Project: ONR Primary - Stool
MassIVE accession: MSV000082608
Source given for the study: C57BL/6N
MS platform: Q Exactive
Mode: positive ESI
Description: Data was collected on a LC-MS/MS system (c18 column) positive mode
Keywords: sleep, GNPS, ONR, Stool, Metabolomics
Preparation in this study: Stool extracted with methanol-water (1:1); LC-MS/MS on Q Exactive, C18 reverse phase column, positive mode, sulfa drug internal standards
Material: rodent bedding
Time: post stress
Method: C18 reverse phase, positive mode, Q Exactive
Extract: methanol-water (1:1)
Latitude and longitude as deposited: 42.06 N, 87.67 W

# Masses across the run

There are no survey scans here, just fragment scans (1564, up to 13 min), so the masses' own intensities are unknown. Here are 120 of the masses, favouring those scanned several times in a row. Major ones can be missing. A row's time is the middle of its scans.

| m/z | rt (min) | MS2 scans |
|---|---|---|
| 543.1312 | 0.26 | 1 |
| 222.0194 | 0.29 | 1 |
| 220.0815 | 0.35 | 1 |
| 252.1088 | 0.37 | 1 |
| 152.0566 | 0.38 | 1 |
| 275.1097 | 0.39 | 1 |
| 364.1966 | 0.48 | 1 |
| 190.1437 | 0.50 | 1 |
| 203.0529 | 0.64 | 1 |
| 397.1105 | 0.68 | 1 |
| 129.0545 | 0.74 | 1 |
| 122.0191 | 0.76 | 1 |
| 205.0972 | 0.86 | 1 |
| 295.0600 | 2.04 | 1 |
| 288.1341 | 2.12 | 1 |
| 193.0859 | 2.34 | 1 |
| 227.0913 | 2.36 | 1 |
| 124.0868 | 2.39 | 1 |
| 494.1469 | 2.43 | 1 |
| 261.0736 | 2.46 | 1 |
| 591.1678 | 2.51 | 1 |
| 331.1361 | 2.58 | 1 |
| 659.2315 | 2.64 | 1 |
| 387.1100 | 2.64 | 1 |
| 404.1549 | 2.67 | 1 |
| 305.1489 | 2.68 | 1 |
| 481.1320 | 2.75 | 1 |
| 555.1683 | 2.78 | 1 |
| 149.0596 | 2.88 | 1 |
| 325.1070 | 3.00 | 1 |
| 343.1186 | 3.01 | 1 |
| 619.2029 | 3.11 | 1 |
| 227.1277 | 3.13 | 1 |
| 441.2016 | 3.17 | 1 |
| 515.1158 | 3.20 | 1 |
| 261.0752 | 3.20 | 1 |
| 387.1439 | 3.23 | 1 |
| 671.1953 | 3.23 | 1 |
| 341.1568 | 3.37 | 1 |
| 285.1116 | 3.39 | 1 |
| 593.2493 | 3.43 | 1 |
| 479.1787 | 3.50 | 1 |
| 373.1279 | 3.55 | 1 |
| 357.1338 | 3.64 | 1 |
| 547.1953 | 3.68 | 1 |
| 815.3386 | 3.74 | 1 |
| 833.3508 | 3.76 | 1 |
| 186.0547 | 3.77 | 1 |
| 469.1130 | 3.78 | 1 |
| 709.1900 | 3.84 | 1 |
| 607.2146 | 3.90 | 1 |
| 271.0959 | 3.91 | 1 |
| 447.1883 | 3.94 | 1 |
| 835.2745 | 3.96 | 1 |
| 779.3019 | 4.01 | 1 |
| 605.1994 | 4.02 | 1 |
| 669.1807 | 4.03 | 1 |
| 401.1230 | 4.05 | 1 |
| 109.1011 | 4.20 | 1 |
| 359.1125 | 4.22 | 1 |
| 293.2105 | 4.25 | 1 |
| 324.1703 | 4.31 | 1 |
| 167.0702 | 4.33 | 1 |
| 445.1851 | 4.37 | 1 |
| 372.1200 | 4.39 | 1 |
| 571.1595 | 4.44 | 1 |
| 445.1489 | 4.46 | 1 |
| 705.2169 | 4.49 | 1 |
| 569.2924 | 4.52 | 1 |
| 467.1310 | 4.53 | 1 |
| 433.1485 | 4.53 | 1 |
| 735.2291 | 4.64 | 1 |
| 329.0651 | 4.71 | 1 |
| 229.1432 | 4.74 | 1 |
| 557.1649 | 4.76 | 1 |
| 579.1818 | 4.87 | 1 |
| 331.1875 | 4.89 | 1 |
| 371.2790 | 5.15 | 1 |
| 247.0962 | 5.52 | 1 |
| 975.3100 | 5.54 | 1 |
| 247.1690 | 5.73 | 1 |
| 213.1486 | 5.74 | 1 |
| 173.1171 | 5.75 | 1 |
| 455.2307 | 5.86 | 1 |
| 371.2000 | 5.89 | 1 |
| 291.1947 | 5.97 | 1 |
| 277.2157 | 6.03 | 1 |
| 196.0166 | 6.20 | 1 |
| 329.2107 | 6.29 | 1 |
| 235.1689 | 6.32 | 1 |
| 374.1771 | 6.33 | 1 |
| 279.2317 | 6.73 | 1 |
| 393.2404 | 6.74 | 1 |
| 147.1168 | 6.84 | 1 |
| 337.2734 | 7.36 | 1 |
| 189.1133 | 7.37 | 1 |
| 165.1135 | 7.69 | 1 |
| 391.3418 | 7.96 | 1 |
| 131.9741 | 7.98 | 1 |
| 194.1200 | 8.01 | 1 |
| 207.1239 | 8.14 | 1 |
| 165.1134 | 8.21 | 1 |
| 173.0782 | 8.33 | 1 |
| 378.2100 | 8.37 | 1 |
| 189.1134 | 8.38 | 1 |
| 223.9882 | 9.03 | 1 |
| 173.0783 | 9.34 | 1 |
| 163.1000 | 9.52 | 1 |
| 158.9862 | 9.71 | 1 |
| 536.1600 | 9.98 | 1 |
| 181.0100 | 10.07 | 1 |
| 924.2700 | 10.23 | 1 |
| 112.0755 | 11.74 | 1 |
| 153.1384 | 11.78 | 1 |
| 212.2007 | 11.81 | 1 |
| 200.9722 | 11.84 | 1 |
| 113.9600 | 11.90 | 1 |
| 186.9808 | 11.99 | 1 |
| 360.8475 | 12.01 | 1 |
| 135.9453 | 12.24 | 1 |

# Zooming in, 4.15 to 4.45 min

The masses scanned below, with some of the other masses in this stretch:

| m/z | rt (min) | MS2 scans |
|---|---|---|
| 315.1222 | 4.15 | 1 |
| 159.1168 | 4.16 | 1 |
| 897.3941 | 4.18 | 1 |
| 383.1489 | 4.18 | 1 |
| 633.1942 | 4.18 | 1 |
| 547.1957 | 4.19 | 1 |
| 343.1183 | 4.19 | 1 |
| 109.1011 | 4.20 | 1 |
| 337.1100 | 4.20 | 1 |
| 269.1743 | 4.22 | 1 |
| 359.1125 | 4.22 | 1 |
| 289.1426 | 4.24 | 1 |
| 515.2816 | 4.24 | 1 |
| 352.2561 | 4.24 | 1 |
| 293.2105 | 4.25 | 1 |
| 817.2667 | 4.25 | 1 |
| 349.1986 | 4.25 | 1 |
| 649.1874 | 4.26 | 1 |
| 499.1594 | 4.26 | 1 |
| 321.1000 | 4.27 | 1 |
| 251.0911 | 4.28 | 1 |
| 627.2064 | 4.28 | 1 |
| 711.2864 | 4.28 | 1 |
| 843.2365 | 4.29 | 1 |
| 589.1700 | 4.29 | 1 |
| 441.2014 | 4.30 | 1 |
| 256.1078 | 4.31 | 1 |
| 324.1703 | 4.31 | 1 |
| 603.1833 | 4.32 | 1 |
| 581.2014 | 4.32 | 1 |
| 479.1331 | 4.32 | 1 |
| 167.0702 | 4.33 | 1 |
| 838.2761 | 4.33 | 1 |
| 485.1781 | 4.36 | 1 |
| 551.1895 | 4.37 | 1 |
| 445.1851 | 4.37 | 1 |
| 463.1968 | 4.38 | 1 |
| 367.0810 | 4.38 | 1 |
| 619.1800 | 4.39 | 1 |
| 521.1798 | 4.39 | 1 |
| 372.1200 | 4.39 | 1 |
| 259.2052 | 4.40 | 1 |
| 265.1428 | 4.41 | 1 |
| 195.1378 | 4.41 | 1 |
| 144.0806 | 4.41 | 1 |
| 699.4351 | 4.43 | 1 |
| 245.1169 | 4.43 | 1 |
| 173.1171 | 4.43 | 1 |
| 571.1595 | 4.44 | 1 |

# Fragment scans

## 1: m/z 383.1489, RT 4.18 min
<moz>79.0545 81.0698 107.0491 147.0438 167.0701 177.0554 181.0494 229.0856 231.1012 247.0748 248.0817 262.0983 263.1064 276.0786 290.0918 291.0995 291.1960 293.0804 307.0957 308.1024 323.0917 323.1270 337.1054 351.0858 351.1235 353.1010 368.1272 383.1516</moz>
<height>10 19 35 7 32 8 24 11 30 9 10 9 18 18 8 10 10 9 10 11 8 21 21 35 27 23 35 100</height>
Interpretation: Neutral losses: CH4O to 351.1235, C2H4O2 to 323.1270. Low-mass fragments fit 107.0491 C7H7O+, 81.0698 C6H9+, 79.0545 C6H7+.

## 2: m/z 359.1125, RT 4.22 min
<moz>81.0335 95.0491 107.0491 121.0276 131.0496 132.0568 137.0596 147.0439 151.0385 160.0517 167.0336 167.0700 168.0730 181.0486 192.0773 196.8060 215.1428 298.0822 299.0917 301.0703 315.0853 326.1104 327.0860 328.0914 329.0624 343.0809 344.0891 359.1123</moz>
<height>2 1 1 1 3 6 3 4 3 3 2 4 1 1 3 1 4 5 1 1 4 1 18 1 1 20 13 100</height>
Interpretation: C19H19O7+; most likely C19H18O7 as [M+H]+. No structure assigned.
Assigned peaks:
359.1123 C19H19O7+ precursor
344.0891 C18H16O7+•
343.0809 C18H15O7+ loss of CH4
327.0860 C18H15O6+ loss of CH4O
315.0853 C17H15O6+ loss of C2H4O
301.0703 C16H13O6+ loss of C3H6O
299.0917 C17H15O5+ loss of C2H4O2
192.0773 C11H12O3+•
181.0486 C9H9O4+ loss of C10H10O3
167.0700 C9H11O3+ loss of C10H8O4
167.0336 C8H7O4+ loss of C11H12O3
160.0517 C10H8O2+•
151.0385 C8H7O3+
147.0439 C9H7O2+
137.0596 C8H9O2+
132.0568 C9H8O+•
131.0496 C9H7O+
121.0276 C7H5O2+
107.0491 C7H7O+
95.0491 C6H7O+
81.0335 C5H5O+
Structure candidates for C19H18O7 [M+H]+, most likely first:
COc1cc(OC)c2c(=O)c(O)c(-c3ccc(OC)c(OC)c3)oc2c1, p=0.27
something else, p=0.73

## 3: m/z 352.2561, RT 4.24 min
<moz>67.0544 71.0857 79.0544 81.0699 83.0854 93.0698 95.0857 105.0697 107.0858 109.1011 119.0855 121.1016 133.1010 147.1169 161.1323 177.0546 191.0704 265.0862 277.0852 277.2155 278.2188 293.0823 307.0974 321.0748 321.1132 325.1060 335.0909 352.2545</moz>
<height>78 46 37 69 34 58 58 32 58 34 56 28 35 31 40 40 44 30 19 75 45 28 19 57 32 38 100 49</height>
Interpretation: Low-mass fragments fit 147.1169 C11H15+, 133.1010 C10H13+, 121.1016 C9H13+, 119.0855 C9H11+, 109.1011 C8H13+, 107.0858 C8H11+, 105.0697 C8H9+, 95.0857 C7H11+, 93.0698 C7H9+, 83.0854 C6H11+, 81.0699 C6H9+, 79.0544 C6H7+, 71.0857 C5H11+, 67.0544 C5H7+.

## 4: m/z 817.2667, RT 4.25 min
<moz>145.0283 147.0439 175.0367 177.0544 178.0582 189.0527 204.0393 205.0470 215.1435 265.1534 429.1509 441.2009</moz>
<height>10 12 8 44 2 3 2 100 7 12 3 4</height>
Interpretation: Tentative composition C41H46NaO16+.
Assigned peaks:
215.1435 C15H19O+
205.0470 C9H10NaO4+
177.0544 C10H9O3+
175.0367 C8H8NaO3+
147.0439 C9H7O2+
145.0283 C9H5O2+

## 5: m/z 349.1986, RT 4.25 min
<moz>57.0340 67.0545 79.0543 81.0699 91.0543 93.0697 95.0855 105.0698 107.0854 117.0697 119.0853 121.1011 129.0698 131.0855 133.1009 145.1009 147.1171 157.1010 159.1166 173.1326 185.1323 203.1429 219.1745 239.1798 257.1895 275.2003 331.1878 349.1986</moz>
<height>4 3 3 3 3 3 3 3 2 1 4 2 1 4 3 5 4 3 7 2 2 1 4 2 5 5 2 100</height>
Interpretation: C18H30NaO5+; most likely C18H30O5 as [M+Na]+. No structure assigned.
Assigned peaks:
349.1986 C18H30NaO5+ precursor
331.1878 C18H28NaO4+ loss of H2O
275.2003 C18H27O2+
257.1895 C18H25O+
219.1745 C15H23O+ loss of C3H7NaO4
203.1429 C14H19O+
185.1323 C14H17+
173.1326 C13H17+
159.1166 C12H15+
157.1010 C12H13+
147.1171 C11H15+
145.1009 C11H13+
133.1009 C10H13+
131.0855 C10H11+
129.0698 C10H9+
121.1011 C9H13+
119.0853 C9H11+
117.0697 C9H9+
107.0854 C8H11+
105.0698 C8H9+
95.0855 C7H11+
93.0697 C7H9+
91.0543 C7H7+
81.0699 C6H9+
79.0543 C6H7+
67.0545 C5H7+
57.0340 C3H5O+

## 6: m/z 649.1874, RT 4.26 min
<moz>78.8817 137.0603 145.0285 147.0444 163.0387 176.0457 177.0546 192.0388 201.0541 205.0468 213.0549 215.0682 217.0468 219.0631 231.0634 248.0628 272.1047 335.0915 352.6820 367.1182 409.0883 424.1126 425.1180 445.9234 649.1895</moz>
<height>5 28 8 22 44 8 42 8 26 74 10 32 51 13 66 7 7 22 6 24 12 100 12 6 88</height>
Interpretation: C32H34NaO13+; most likely C32H34O13 as [M+Na]+. No structure assigned. This ion alone may not settle the call.
Assigned peaks:
649.1895 C32H34NaO13+ precursor
424.1126 C21H21NaO8+•
409.0883 C20H18NaO8+
367.1182 C21H19O6+
335.0915 C20H15O5+
231.0634 C11H12NaO4+
219.0631 C10H12NaO4+
217.0468 C10H10NaO4+
215.0682 C11H12NaO3+
213.0549 C13H9O3+
205.0468 C9H10NaO4+
201.0541 C12H9O3+
177.0546 C10H9O3+
163.0387 C9H7O3+
147.0444 C9H7O2+
145.0285 C9H5O2+
137.0603 C8H9O2+

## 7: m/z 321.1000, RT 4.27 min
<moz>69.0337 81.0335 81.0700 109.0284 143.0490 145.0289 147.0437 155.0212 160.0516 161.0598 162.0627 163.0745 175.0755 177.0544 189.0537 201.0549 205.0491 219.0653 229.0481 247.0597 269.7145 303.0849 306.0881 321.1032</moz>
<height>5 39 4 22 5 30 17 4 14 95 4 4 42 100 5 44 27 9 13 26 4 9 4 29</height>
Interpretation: Low-mass fragments fit 109.0284 C6H5O2+, 81.0335 C5H5O+. Tentative formulas, best first: C16H18ClN2O3+, score 0.24.

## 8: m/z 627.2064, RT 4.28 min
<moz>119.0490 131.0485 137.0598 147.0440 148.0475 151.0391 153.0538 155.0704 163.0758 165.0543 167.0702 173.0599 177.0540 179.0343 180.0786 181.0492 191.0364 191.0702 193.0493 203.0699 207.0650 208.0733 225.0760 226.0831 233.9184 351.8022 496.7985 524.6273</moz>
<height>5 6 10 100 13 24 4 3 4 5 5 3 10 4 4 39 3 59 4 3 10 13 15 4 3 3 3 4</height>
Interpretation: Comes out with scan 6, and the two masses fit one molecule, C32H34O13, as [M+Na]+ there and [M+H]+ here. That would make the ion C32H35O13+.
Assigned peaks:
225.0760 C11H13O5+
208.0733 C11H12O4+•
207.0650 C11H11O4+
193.0493 C10H9O4+
191.0702 C11H11O3+
181.0492 C9H9O4+
179.0343 C9H7O4+
177.0540 C10H9O3+
167.0702 C9H11O3+
165.0543 C9H9O3+
163.0758 C10H11O2+
151.0391 C8H7O3+
147.0440 C9H7O2+
137.0598 C8H9O2+
131.0485 C9H7O+
119.0490 C8H7O+

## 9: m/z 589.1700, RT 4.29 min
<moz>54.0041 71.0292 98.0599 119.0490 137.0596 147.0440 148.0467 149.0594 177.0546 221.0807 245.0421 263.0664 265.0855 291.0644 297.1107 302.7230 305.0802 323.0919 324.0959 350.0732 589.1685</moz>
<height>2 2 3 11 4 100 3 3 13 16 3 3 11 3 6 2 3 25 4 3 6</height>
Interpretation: Tentative composition C32H29O11+.
Assigned peaks:
589.1685 C32H29O11+ precursor
323.0919 C19H15O5+
265.0855 C17H13O3+
221.0807 C12H13O4+
177.0546 C10H9O3+
147.0440 C9H7O2+
119.0490 C8H7O+

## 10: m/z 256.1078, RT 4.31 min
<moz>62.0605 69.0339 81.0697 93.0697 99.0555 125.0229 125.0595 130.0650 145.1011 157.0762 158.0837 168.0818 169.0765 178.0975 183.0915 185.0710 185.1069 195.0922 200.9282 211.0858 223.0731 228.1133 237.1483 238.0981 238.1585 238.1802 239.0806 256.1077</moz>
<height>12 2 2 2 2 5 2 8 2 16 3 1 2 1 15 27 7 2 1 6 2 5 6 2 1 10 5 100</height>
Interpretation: Composition C14H14N3O2+; not identified further.
Assigned peaks:
256.1077 C14H14N3O2+ precursor
239.0806 C14H11N2O2+ loss of NH3
238.0981 C14H12N3O+ loss of H2O
228.1133 C13H14N3O+ loss of CO
211.0858 C13H11N2O+ loss of CH3NO
195.0922 C13H11N2+ loss of CH3NO2
185.1069 C12H13N2+ loss of C2HNO2
185.0710 C11H9N2O+ loss of C3H5NO
183.0915 C12H11N2+ loss of C2H3NO2
169.0765 C11H9N2+ loss of C3H5NO2
158.0837 C10H10N2+•
157.0762 C10H9N2+ loss of C4H5NO2
145.1011 C11H13+ loss of C3HN3O2
130.0650 C9H8N+ loss of C5H6N2O2
125.0595 C7H9O2+ loss of C7H5N3
125.0229 C4H3N3O2+•
99.0555 C4H7N2O+ loss of C10H7NO
93.0697 C7H9+ loss of C7H5N3O2
81.0697 C6H9+ loss of C8H5N3O2
69.0339 C4H5O+ loss of C10H9N3O
62.0605 C2H8NO+ loss of C12H6N2O

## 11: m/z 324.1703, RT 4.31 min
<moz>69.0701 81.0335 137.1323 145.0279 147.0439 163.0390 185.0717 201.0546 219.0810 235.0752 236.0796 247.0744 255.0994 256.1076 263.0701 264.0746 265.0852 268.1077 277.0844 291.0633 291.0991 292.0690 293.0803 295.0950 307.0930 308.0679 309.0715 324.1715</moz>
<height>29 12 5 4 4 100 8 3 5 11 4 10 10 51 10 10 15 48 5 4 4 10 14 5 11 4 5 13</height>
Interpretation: Composition C19H22N3O2+; not identified further. Likely class: Carboxylic acids and derivatives. This scan alone may not settle the call.
Assigned peaks:
324.1715 C19H22N3O2+ precursor
268.1077 C15H14N3O2+ loss of C4H8
256.1076 C14H14N3O2+ loss of C5H8
255.0994 C14H13N3O2+•
235.0752 C16H11O2+ loss of C3H11N3
219.0810 C16H11O+ loss of C3H11N3O
185.0717 C11H9N2O+ loss of C8H13NO
137.1323 C10H17+ loss of C9H5N3O2
81.0335 C5H5O+
69.0701 C5H9+

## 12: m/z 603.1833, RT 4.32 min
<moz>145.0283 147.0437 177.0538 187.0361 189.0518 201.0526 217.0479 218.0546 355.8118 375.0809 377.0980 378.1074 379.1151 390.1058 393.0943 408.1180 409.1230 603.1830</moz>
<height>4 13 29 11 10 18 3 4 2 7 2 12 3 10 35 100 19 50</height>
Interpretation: C31H32NaO11+; most likely C31H32O11 as [M+Na]+. No structure assigned.
Assigned peaks:
603.1830 C31H32NaO11+ precursor
408.1180 C21H21NaO7+•
393.0943 C20H18NaO7+
378.1074 C20H19NaO6+•
201.0526 C10H10NaO3+
189.0518 C9H10NaO3+
187.0361 C9H8NaO3+
177.0538 C10H9O3+
147.0437 C9H7O2+
Structure candidates for C31H32O11 [M+Na]+, most likely first:
COc1cc(C(=O)C(CO)Oc2c(OC)cc(C3Oc4c(OC)cc(C=CC=O)cc4C3CO)cc2OC)ccc1O (in silico), p=0.16
something else, p=0.84

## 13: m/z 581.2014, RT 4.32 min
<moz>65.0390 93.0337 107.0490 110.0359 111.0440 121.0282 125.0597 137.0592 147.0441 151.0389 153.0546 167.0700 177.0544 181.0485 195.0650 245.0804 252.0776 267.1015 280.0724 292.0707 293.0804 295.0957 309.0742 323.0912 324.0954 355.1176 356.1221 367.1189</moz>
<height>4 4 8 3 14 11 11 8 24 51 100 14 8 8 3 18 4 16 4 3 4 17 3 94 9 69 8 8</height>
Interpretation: Elutes with scan 12, and the two masses fit one molecule, C31H32O11, as [M+Na]+ there and [M+H]+ here. That would make the ion C31H33O11+.
Assigned peaks:
367.1189 C21H19O6+
355.1176 C20H19O6+
323.0912 C19H15O5+
295.0957 C18H15O4+
293.0804 C18H13O4+
267.1015 C17H15O3+
245.0804 C14H13O4+
181.0485 C9H9O4+
177.0544 C10H9O3+
167.0700 C9H11O3+
153.0546 C8H9O3+
151.0389 C8H7O3+
147.0441 C9H7O2+
137.0592 C8H9O2+
125.0597 C7H9O2+
121.0282 C7H5O2+
111.0440 C6H7O2+
107.0490 C7H7O+
65.0390 C5H5+

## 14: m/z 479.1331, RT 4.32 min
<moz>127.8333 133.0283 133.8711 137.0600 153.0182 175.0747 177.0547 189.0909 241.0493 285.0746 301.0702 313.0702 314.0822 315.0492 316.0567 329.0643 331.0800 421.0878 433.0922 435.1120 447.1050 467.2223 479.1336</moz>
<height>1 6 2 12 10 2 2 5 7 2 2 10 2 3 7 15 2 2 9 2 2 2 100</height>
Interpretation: C26H23O9+; most likely C26H22O9 as [M+H]+. No structure assigned.
Assigned peaks:
479.1336 C26H23O9+ precursor
433.0922 C24H17O8+ loss of C2H6O
331.0800 C17H15O7+ loss of C9H8O2
329.0643 C17H13O7+ loss of C9H10O2
316.0567 C16H12O7+•
315.0492 C16H11O7+ loss of C10H12O2
313.0702 C17H13O6+ loss of C9H10O3
301.0702 C16H13O6+ loss of C10H10O3
285.0746 C16H13O5+ loss of C10H10O4
241.0493 C14H9O4+
189.0909 C12H13O2+
177.0547 C10H9O3+
175.0747 C11H11O2+
153.0182 C7H5O4+
137.0600 C8H9O2+
133.0283 C8H5O2+

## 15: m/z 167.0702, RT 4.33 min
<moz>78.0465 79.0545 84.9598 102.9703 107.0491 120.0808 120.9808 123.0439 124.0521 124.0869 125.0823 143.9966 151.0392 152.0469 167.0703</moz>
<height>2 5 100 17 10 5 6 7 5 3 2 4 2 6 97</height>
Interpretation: Low-mass fragments fit 123.0439 C7H7O2+, 107.0491 C7H7O+.

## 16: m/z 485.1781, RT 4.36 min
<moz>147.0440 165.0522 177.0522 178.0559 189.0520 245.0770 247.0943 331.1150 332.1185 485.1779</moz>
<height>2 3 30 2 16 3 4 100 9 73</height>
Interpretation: C24H30NaO9+; most likely C24H30O9 as [M+Na]+. No structure assigned.
Assigned peaks:
485.1779 C24H30NaO9+ precursor
331.1150 C16H20NaO6+ loss of C8H10O3
247.0943 C12H16NaO4+
189.0520 C9H10NaO3+
177.0522 C8H10NaO3+

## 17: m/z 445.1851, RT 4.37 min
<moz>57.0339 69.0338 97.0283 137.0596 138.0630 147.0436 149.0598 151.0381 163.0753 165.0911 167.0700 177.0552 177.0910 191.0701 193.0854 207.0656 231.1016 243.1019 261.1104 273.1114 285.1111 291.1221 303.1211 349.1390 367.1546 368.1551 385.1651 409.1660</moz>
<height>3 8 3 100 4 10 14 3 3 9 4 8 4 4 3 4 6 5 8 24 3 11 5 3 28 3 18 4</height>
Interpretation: Tentative composition C24H29O8+.
Assigned peaks:
385.1651 C22H25O6+ loss of C2H4O2
367.1546 C22H23O5+ loss of C2H6O3
291.1221 C16H19O5+ loss of C8H10O3
273.1114 C16H17O4+ loss of C8H12O4
243.1019 C15H15O3+
231.1016 C14H15O3+
177.0552 C10H9O3+
167.0700 C9H11O3+
165.0911 C10H13O2+
149.0598 C9H9O2+
147.0436 C9H7O2+
137.0596 C8H9O2+
69.0338 C4H5O+

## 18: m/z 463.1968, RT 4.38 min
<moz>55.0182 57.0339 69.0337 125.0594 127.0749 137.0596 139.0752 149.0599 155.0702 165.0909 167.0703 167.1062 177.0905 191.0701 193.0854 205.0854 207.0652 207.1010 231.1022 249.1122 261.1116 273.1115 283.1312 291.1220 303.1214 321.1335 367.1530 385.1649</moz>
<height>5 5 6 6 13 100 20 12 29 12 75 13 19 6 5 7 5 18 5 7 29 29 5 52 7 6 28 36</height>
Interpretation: Comes out with scan 16, and together they fit one molecule, C24H30O9, as [M+Na]+ there and [M+H]+ here. So this ion is probably C24H31O9+.
Assigned peaks:
385.1649 C22H25O6+ loss of C2H6O3
367.1530 C22H23O5+
321.1335 C17H21O6+ loss of C7H10O3
303.1214 C17H19O5+ loss of C7H12O4
291.1220 C16H19O5+ loss of C8H12O4
273.1115 C16H17O4+ loss of C8H14O5
261.1116 C15H17O4+
249.1122 C14H17O4+
231.1022 C14H15O3+
207.1010 C12H15O3+
207.0652 C11H11O4+
205.0854 C12H13O3+
193.0854 C11H13O3+
191.0701 C11H11O3+
177.0905 C11H13O2+
167.1062 C10H15O2+
167.0703 C9H11O3+
165.0909 C10H13O2+
155.0702 C8H11O3+
149.0599 C9H9O2+
139.0752 C8H11O2+
137.0596 C8H9O2+
127.0749 C7H11O2+
125.0594 C7H9O2+
69.0337 C4H5O+
57.0339 C3H5O+
55.0182 C3H3O+

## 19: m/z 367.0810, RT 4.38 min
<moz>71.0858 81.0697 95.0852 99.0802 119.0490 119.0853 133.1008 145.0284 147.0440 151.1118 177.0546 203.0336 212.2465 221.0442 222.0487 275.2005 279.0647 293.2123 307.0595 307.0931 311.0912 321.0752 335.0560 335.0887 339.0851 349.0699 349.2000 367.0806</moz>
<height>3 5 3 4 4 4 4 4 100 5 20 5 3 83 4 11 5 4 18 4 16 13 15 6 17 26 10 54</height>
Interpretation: Composition C20H15O7+; not identified further.
Assigned peaks:
367.0806 C20H15O7+ precursor
349.0699 C20H13O6+ loss of H2O
339.0851 C19H15O6+ loss of CO
335.0560 C19H11O6+ loss of CH4O
321.0752 C19H13O5+ loss of CH2O2
311.0912 C18H15O5+ loss of C2O2
307.0595 C18H11O5+ loss of C2H4O2
279.0647 C17H11O4+ loss of C3H4O3
221.0442 C11H9O5+ loss of C9H6O2
203.0336 C11H7O4+ loss of C9H8O3
177.0546 C10H9O3+ loss of C10H6O4
147.0440 C9H7O2+
145.0284 C9H5O2+
119.0490 C8H7O+

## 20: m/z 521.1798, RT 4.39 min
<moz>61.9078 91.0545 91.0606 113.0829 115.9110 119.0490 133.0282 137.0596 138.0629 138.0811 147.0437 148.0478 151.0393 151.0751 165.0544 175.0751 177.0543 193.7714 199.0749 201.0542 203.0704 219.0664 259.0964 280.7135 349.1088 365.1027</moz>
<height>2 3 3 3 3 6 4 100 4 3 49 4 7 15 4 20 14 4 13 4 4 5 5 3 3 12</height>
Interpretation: C29H29O9+; most likely C29H28O9 as [M+H]+. No structure assigned.
Assigned peaks:
365.1027 C21H17O6+ loss of C8H12O3
259.0964 C15H15O4+
201.0542 C12H9O3+
199.0749 C13H11O2+
177.0543 C10H9O3+
175.0751 C11H11O2+
165.0544 C9H9O3+
151.0751 C9H11O2+
151.0393 C8H7O3+
147.0437 C9H7O2+
137.0596 C8H9O2+
119.0490 C8H7O+

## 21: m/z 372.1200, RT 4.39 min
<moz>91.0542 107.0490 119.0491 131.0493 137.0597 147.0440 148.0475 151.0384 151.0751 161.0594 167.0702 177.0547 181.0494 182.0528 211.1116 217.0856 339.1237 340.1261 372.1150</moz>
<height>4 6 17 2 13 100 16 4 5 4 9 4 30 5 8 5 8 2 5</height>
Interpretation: Tentative composition C21H19NNaO4+. This ion alone may not settle the call.
Assigned peaks:
217.0856 C13H13O3+ loss of C8H6NNaO
211.1116 C15H15O+ loss of C6H4NNaO3
181.0494 C9H9O4+ loss of C12H10NNa
177.0547 C10H9O3+ loss of C11H10NNaO
167.0702 C9H11O3+
151.0751 C9H11O2+
147.0440 C9H7O2+
137.0597 C8H9O2+
119.0491 C8H7O+
107.0490 C7H7O+

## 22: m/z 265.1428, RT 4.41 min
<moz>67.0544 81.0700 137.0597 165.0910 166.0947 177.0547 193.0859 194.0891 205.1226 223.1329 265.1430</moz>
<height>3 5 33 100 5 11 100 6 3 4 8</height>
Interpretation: C15H21O4+; most likely C15H20O4 as [M+H]+. No structure assigned.
Assigned peaks:
265.1430 C15H21O4+ precursor
223.1329 C13H19O3+ loss of C2H2O
193.0859 C11H13O3+ loss of C4H8O
177.0547 C10H9O3+ loss of C5H12O
165.0910 C10H13O2+ loss of C5H8O2
137.0597 C8H9O2+ loss of C7H12O2
81.0700 C6H9+ loss of C9H12O4

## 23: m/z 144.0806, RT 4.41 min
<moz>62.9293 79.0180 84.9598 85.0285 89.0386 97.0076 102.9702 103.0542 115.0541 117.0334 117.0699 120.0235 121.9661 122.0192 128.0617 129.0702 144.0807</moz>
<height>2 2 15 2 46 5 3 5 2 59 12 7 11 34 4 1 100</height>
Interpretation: Tentative composition C10H10N+.

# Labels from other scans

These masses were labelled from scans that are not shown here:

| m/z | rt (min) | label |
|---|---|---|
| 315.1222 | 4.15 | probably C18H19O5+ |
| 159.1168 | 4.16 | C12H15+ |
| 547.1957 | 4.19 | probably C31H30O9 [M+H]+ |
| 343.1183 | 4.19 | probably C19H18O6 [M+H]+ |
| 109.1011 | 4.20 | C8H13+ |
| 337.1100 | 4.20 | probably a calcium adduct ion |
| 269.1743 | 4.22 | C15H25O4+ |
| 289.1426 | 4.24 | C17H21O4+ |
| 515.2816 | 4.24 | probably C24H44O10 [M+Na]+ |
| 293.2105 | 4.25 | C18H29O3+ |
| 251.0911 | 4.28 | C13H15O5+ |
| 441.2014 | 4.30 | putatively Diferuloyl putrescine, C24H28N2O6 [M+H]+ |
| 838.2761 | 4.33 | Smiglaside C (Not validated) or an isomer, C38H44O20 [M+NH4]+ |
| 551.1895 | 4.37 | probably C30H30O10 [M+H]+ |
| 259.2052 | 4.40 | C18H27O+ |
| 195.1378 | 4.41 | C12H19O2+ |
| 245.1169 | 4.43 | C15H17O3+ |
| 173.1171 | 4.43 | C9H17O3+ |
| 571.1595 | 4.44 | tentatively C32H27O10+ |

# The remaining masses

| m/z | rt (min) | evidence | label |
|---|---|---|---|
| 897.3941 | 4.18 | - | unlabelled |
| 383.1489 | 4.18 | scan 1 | unlabelled |
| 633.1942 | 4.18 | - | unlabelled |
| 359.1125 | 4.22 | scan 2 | probably C19H18O7 [M+H]+ |
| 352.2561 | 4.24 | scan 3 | unlabelled |
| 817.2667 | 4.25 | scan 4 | tentatively C41H46NaO16+ |
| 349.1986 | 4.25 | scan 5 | probably C18H30O5 [M+Na]+ |
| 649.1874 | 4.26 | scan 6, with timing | probably [M+Na]+ of the molecule that gives 627.2064 (C32H34O13) |
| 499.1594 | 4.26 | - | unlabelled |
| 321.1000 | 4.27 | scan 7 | unlabelled |
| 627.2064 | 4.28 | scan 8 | probably C32H34O13 [M+H]+ |
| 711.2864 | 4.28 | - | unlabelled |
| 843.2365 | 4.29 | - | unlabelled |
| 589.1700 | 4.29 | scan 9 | tentatively C32H29O11+ |
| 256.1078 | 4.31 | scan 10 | C14H14N3O2+ |
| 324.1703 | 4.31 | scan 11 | probably C19H22N3O2+ |
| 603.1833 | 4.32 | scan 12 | probably C31H32O11 [M+Na]+ |
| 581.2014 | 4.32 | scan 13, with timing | probably [M+H]+ of the molecule that gives 603.1833 (C31H32O11) |
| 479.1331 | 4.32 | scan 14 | probably C26H22O9 [M+H]+ |
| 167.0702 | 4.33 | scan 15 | unlabelled |
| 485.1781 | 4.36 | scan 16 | probably C24H30O9 [M+Na]+ |
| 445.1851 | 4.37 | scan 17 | tentatively C24H29O8+ |
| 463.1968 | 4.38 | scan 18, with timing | probably [M+H]+ of the molecule that gives 485.1781 (C24H30O9) |
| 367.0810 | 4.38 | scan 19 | C20H15O7+ |
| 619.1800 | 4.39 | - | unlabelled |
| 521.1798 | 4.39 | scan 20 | probably C29H28O9 [M+H]+ |
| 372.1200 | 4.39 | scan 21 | tentatively C21H19NNaO4+ |
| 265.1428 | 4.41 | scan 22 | probably C15H20O4 [M+H]+ |
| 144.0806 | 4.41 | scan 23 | tentatively C10H10N+ |
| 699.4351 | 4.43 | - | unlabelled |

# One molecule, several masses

- At 4.28 min, 2 masses probably come from one molecule, C32H34O13: 627.2064 [M+H]+ and 649.1874 [M+Na]+.
- At 4.32 min, 2 masses probably come from one molecule, C31H32O11: 603.1833 [M+Na]+ and 581.2014 [M+H]+.
- At 4.36 min, 2 masses probably come from one molecule, C24H30O9: 485.1781 [M+Na]+ and 463.1968 [M+H]+.